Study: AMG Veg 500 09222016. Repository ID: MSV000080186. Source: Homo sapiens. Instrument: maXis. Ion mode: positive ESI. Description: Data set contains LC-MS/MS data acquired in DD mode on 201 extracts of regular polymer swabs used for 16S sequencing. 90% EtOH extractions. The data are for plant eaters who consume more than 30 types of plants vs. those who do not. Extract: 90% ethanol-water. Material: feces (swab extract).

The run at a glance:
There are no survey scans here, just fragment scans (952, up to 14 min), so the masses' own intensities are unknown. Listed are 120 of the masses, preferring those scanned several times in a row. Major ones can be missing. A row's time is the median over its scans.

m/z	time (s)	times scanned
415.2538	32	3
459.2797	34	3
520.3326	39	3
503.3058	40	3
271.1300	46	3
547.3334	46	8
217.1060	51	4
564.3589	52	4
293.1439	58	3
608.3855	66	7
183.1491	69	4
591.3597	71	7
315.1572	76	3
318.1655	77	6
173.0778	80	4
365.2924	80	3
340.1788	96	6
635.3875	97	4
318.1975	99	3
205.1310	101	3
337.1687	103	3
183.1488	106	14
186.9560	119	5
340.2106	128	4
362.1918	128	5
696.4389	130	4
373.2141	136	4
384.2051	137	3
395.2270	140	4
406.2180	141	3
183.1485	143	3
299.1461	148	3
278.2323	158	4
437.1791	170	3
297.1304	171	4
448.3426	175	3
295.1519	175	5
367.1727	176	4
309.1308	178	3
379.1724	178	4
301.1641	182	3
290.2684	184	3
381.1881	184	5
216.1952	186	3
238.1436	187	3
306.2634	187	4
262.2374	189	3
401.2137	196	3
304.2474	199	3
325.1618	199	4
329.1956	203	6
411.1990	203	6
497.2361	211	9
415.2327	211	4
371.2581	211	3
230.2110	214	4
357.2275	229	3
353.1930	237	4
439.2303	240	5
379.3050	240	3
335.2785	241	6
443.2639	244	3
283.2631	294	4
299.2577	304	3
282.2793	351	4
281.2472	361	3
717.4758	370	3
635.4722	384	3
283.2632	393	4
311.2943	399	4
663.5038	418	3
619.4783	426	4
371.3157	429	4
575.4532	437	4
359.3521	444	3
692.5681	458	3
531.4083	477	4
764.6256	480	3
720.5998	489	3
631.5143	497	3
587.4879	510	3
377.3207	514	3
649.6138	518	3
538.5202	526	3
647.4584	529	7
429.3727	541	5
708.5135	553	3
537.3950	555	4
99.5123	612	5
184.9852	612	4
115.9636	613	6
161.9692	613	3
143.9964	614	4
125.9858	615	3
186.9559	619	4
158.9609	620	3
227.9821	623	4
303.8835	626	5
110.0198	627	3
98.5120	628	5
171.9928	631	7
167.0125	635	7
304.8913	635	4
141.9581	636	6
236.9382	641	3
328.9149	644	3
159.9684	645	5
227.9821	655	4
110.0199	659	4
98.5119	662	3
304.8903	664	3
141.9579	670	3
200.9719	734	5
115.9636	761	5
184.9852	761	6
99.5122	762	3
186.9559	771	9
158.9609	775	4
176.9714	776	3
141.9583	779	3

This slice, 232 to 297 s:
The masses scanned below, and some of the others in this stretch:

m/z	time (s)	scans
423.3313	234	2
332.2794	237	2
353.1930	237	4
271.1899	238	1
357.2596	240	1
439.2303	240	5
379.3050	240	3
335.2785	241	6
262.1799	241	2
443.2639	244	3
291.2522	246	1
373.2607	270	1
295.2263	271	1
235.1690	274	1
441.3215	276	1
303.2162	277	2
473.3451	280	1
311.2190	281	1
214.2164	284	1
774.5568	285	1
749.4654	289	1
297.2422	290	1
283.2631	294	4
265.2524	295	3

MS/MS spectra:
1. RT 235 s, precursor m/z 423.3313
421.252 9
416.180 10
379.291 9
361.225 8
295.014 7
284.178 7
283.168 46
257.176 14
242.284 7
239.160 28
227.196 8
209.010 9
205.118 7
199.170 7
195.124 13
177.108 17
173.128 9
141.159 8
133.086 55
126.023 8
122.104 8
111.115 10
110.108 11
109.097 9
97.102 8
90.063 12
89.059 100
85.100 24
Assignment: Ion C22H47O7+, likely [M+H]+ of C22H46O7; structure open. Estimated probability 0.78. Likely class: Organooxygen compounds.
Structure candidates for C22H46O7 [M+H]+, most likely first:
  CCCCCCCCCCOCCOCCOCCOCCOCCOCCO 0.39
  OCCCCCCCCCCCCOCCOCCOCCOCCOCCO 0.05
  none of these 0.56
Peak assignments:
  m/z 85.100 C6H13+
  m/z 89.059 C4H9O2+
  m/z 133.086 C6H13O3+

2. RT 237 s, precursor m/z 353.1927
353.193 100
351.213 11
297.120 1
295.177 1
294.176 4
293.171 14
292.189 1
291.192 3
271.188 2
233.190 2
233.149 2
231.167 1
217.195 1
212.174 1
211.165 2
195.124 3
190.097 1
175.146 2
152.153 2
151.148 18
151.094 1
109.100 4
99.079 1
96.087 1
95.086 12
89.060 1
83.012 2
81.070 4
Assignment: Ion C17H30NaO6+, likely [M+Na]+ of C17H30O6; structure open. Estimated probability 0.95.
Structure candidates for C17H30O6 [M+Na]+, most likely first:
  (3,7-diacetyloxy-2,8-dimethylnonan-5-yl) acetate, CC(=O)OC(CC(OC(C)=O)C(C)C)CC(OC(C)=O)C(C)C 0.11
  2,2-bis(acetyloxymethyl)nonyl acetate, CCCCCCCC(COC(C)=O)(COC(C)=O)COC(C)=O 0.11
  none of these 0.78
Peak assignments:
  m/z 81.070 C6H9+
  m/z 83.012 C4H3O2+
  m/z 89.060 C4H9O2+
  m/z 95.086 C7H11+
  m/z 109.100 C8H13+
  m/z 151.148 C11H19+
  m/z 211.165 C11H24NaO2+
  m/z 217.195 C16H25+
  m/z 233.149 C13H22NaO2+
  m/z 233.190 C16H25O+
  m/z 271.188 C13H28NaO4+ (C4H2O2 lost)
  m/z 291.192 C16H28NaO3+ (CH2O3 lost)
  m/z 293.171 C15H26NaO4+ (C2H4O2 lost)
  m/z 353.193 precursor

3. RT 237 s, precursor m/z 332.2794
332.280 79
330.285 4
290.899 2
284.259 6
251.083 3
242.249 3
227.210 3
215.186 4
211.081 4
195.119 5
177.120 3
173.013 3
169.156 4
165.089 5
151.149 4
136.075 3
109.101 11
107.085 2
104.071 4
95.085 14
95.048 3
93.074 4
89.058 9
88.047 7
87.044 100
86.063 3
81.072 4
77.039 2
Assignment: Tentative composition C18H38NO4+. Estimated probability 0.89.
Peak assignments:
  m/z 87.044 C4H7O2+
  m/z 95.085 C7H11+
  m/z 104.071 C4H10NO2+
  m/z 109.101 C8H13+
  m/z 284.259 C17H34NO2+ (CH4O2 lost)
  m/z 332.280 precursor

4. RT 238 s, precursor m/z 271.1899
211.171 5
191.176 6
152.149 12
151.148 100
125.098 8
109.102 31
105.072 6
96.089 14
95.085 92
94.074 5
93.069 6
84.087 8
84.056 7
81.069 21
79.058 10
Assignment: Ion C15H27O4+, likely [M+H]+ of C15H26O4; structure open. Estimated probability 0.92.
Structure candidates for C15H26O4 [M+H]+, most likely first:
  [(Z)-2-acetyloxyundec-5-enyl] acetate, CCCCCC=CCCC(COC(C)=O)OC(C)=O 0.08
  CC(=O)OCCC1C(C)(C)CCCC1(C)OC(C)=O 0.04
  CCCCCC=CCC(CCOC(C)=O)OC(C)=O (in silico) 0.03
  none of these 0.85
Peak assignments:
  m/z 81.069 C6H9+
  m/z 93.069 C7H9+
  m/z 95.085 C7H11+
  m/z 109.102 C8H13+
  m/z 151.148 C11H19+

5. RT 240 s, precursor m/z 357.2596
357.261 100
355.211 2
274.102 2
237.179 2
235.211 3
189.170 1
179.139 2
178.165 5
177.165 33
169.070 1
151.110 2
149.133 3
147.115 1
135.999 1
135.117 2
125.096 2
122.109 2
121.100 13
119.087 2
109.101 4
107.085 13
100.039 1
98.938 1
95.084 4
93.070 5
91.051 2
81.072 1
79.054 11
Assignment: By mass alone: 149.133 C11H17+, 135.117 C10H15+, 125.096 C8H13O+, 109.101 C8H13+, 107.085 C8H11+, 95.084 C7H11+, 93.070 C7H9+, 79.054 C6H7+.

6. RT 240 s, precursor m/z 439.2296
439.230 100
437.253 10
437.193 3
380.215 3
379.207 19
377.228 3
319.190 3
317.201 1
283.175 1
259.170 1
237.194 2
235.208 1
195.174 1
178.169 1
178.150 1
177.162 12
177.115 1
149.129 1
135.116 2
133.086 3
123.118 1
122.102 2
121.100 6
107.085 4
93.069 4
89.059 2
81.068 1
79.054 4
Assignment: Ion C21H36NaO8+, likely [M+Na]+ of C21H36O8; structure open. Estimated probability 0.94.
Peak assignments:
  m/z 79.054 C6H7+
  m/z 89.059 C4H9O2+
  m/z 93.069 C7H9+
  m/z 107.085 C8H11+
  m/z 121.100 C9H13+
  m/z 133.086 C6H13O3+
  m/z 135.116 C10H15+
  m/z 195.174 C13H23O+
  m/z 283.175 C12H27O7+
  m/z 319.190 C19H27O4+
  m/z 377.228 C20H34NaO5+ (CH2O3 lost)
  m/z 379.207 C19H32NaO6+ (C2H4O2 lost)
  m/z 439.230 precursor

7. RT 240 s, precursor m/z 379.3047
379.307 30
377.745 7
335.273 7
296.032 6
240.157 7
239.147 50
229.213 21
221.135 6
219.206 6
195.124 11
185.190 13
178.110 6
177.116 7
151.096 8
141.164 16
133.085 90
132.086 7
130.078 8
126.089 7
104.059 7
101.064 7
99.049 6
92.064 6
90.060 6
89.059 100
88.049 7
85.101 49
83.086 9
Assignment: Ion C20H43O6+, likely [M+H]+ of C20H42O6; structure open. Estimated probability 0.93.
Peak assignments:
  m/z 83.086 C6H11+
  m/z 85.101 C6H13+
  m/z 89.059 C4H9O2+
  m/z 133.085 C6H13O3+
  m/z 141.164 C10H21+
  m/z 151.096 C6H15O4+
  m/z 185.190 C12H25O+
  m/z 239.147 C10H23O6+
  m/z 379.307 precursor

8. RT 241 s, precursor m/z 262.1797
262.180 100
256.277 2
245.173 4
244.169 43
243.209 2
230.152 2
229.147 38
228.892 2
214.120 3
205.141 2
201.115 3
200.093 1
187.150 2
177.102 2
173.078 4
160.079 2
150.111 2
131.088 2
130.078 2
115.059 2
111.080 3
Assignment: Ion C16H24NO2+, likely [M+H]+ of C16H23NO2; structure open. A better scan would help confirm this. Estimated probability 0.74.
Peak assignments:
  m/z 111.080 C7H11O+
  m/z 244.169 C16H22NO+ (H2O lost)
  m/z 262.180 precursor

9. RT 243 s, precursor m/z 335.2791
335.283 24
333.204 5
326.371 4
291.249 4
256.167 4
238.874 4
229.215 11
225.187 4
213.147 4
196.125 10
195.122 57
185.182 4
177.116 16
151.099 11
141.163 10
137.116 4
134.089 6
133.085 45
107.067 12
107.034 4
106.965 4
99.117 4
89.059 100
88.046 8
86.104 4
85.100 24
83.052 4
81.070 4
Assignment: Tentatively 2-[2-[2-(2-decoxyethoxy)ethoxy]ethoxy]ethanol, CCCCCCCCCCOCCOCCOCCOCCO or a related isomer (C18H38O5, [M+H]+). Estimated probability 0.53.
Peak assignments:
  m/z 81.070 C6H9+
  m/z 85.100 C6H13+
  m/z 99.117 C7H15+
  m/z 107.034 C3H7O4+
  m/z 141.163 C10H21+
  m/z 195.122 C8H19O5+
  m/z 229.215 C14H29O2+

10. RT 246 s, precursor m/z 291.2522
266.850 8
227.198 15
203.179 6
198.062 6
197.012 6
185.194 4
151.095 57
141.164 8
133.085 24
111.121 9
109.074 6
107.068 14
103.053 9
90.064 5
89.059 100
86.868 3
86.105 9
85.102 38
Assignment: Composition C16H35O4+; not identified further. A better scan would help confirm this.

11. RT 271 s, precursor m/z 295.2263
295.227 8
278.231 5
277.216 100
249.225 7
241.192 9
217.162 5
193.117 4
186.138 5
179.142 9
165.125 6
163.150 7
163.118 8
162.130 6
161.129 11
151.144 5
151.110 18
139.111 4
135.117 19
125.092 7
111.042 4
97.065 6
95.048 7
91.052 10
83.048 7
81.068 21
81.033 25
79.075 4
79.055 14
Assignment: Composition C18H31O3+; not identified further. Estimated probability 1.00.
Peak assignments:
  m/z 79.055 C6H7+
  m/z 81.033 C5H5O+
  m/z 83.048 C5H7O+
  m/z 97.065 C6H9O+
  m/z 135.117 C10H15+
  m/z 139.111 C9H15O+
  m/z 179.142 C12H19O+
  m/z 277.216 C18H29O2+ (H2O lost)
  m/z 295.227 precursor

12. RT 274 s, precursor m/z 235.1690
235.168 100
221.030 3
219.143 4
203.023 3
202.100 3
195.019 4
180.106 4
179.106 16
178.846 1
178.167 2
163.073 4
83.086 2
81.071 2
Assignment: Ion C15H23O2+, likely [M+H]+ of C15H22O2; structure open.

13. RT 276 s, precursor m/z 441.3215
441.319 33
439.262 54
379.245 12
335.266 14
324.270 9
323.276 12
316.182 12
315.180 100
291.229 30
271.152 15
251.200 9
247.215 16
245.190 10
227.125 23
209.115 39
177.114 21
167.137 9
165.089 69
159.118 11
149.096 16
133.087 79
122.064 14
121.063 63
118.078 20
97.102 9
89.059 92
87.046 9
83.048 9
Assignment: Tentative composition C25H45O6+. A better scan would help confirm this.

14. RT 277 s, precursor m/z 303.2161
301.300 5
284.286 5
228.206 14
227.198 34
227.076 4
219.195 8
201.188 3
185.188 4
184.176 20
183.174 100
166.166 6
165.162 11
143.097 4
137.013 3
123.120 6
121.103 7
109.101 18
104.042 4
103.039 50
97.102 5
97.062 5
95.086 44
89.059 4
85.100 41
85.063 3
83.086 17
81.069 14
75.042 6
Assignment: Ion C16H31O5+, likely [M+H]+ of C16H30O5; structure open. Estimated probability 0.97. Likely class: Fatty Acyls.
Structure candidates for C16H30O5 [M+H]+, most likely first:
  2-(2-dodecanoyloxyethoxy)acetic acid, CCCCCCCCCCCC(=O)OCCOCC(=O)O 0.18
  none of these 0.82
Peak assignments:
  m/z 83.086 C6H11+
  m/z 85.100 C6H13+
  m/z 95.086 C7H11+
  m/z 103.039 C4H7O3+
  m/z 109.101 C8H13+
  m/z 183.174 C12H23O+
  m/z 219.195 C12H27O3+ (C4H4O2 lost)

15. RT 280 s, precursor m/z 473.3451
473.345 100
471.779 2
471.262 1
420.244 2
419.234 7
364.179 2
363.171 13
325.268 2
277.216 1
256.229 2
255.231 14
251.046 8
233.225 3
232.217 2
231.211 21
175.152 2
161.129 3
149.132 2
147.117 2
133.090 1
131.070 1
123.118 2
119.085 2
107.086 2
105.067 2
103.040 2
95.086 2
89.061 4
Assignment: By mass alone: 149.132 C11H17+, 147.117 C11H15+, 119.085 C9H11+, 107.086 C8H11+, 95.086 C7H11+.

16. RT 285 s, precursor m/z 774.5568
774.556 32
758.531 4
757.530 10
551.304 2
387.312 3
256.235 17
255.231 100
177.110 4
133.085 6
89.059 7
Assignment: [M+NH4]+ of C38H76O14; probably CCCCCCCCCCCCCC(=O)OCCOCCOCCOCCOCCOCCOCCOCCOCCOCCOCCOCCO or a near isomer. Estimated probability 0.70.
Peak assignments:
  m/z 89.059 C4H9O2+
  m/z 133.085 C6H13O3+
  m/z 255.231 C16H31O2+
  m/z 757.530 C38H77O14+ (NH3 lost)
  m/z 774.556 precursor

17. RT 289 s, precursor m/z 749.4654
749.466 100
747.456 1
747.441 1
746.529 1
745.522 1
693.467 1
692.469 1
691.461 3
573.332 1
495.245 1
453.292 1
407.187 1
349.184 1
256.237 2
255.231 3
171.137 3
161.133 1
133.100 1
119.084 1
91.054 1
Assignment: By mass alone: 161.133 C12H17+, 133.100 C10H13+, 91.054 C7H7+.

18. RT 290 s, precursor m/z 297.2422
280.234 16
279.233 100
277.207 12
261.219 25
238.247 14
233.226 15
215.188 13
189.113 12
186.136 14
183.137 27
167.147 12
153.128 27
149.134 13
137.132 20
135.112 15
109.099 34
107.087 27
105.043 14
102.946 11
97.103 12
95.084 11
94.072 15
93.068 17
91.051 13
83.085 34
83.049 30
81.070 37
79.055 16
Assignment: Composition C18H33O3+; not identified further.

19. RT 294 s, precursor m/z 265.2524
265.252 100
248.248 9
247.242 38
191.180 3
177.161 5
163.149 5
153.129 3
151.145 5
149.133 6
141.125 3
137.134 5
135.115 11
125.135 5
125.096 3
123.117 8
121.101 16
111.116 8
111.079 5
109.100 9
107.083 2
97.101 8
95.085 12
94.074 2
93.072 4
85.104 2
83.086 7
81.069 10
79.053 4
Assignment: Composition C18H33O+; not identified further. Estimated probability 1.00.
Peak assignments:
  m/z 81.069 C6H9+
  m/z 83.086 C6H11+
  m/z 95.085 C7H11+
  m/z 97.101 C7H13+
  m/z 109.100 C8H13+
  m/z 111.116 C8H15+
  m/z 121.101 C9H13+
  m/z 123.117 C9H15+
  m/z 125.096 C8H13O+
  m/z 149.133 C11H17+
  m/z 163.149 C12H19+
  m/z 191.180 C14H23+ (C4H10O lost)
  m/z 247.242 C18H31+ (H2O lost)
  m/z 265.252 precursor

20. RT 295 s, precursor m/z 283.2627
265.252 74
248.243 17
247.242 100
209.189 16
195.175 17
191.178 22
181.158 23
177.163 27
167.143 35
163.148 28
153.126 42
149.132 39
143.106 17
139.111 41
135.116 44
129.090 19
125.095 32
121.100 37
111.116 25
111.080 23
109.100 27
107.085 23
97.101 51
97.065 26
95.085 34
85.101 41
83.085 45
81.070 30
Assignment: Composition C18H35O2+; not identified further. Estimated probability 1.00.
Peak assignments:
  m/z 81.070 C6H9+
  m/z 83.085 C6H11+
  m/z 85.101 C6H13+
  m/z 95.085 C7H11+
  m/z 97.065 C6H9O+
  m/z 97.101 C7H13+
  m/z 107.085 C8H11+
  m/z 109.100 C8H13+
  m/z 111.080 C7H11O+
  m/z 111.116 C8H15+
  m/z 129.090 C7H13O2+
  m/z 135.116 C10H15+
  m/z 139.111 C9H15O+
  m/z 143.106 C8H15O2+
  m/z 149.132 C11H17+
  m/z 153.126 C10H17O+
  m/z 167.143 C11H19O+
  m/z 181.158 C12H21O+
  m/z 195.175 C13H23O+ (C5H12O lost)
  m/z 209.189 C14H25O+ (C4H10O lost)
  m/z 247.242 C18H31+ (2 H2O lost)
  m/z 265.252 C18H33O+ (H2O lost)

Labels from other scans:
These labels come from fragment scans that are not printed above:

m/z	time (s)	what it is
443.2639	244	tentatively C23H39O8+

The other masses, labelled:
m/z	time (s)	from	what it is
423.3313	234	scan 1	probably C22H46O7 [M+H]+, in a PEG-type series, so probably a contaminant
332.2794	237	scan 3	tentatively C18H38NO4+
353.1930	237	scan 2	probably C17H30O6 [M+Na]+
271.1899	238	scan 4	probably C15H26O4 [M+H]+
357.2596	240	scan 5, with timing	probably [M+Na]+ of the molecule that gives 335.2785 (C18H38O5), usually a lab contaminant
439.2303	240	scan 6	probably C21H36O8 [M+Na]+
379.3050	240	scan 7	probably C20H42O6 [M+H]+, in a PEG-type series, so probably a contaminant
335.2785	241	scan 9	tentatively 2-[2-[2-(2-decoxyethoxy)ethoxy]ethoxy]ethanol or an isomer, C18H38O5 [M+H]+, usually a lab contaminant
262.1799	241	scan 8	probably C16H23NO2 [M+H]+
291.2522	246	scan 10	probably C16H35O4+, in a PEG-type series, so probably a contaminant
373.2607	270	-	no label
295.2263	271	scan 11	C18H31O3+
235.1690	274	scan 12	probably C15H22O2 [M+H]+
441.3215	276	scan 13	tentatively C25H45O6+
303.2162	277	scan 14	probably C16H30O5 [M+H]+
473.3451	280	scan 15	no label
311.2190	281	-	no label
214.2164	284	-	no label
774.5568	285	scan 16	likely CCCCCCCCCCCCCC(=O)OCCOCCOCCOCCOCCOCCOCCOCCOCCOCCOCCOCCO or an isomer, C38H76O14 [M+NH4]+, usually a lab contaminant
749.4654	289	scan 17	no label
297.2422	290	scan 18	probably C18H33O3+
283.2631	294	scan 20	C18H35O2+
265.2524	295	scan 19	C18H33O+

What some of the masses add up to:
- At 241 s, 2 masses probably come from one molecule, tentatively 2-[2-[2-(2-decoxyethoxy)ethoxy]ethoxy]ethanol or an isomer (C18H38O5), usually a lab contaminant: 335.2785 [M+H]+ and 357.2596 [M+Na]+.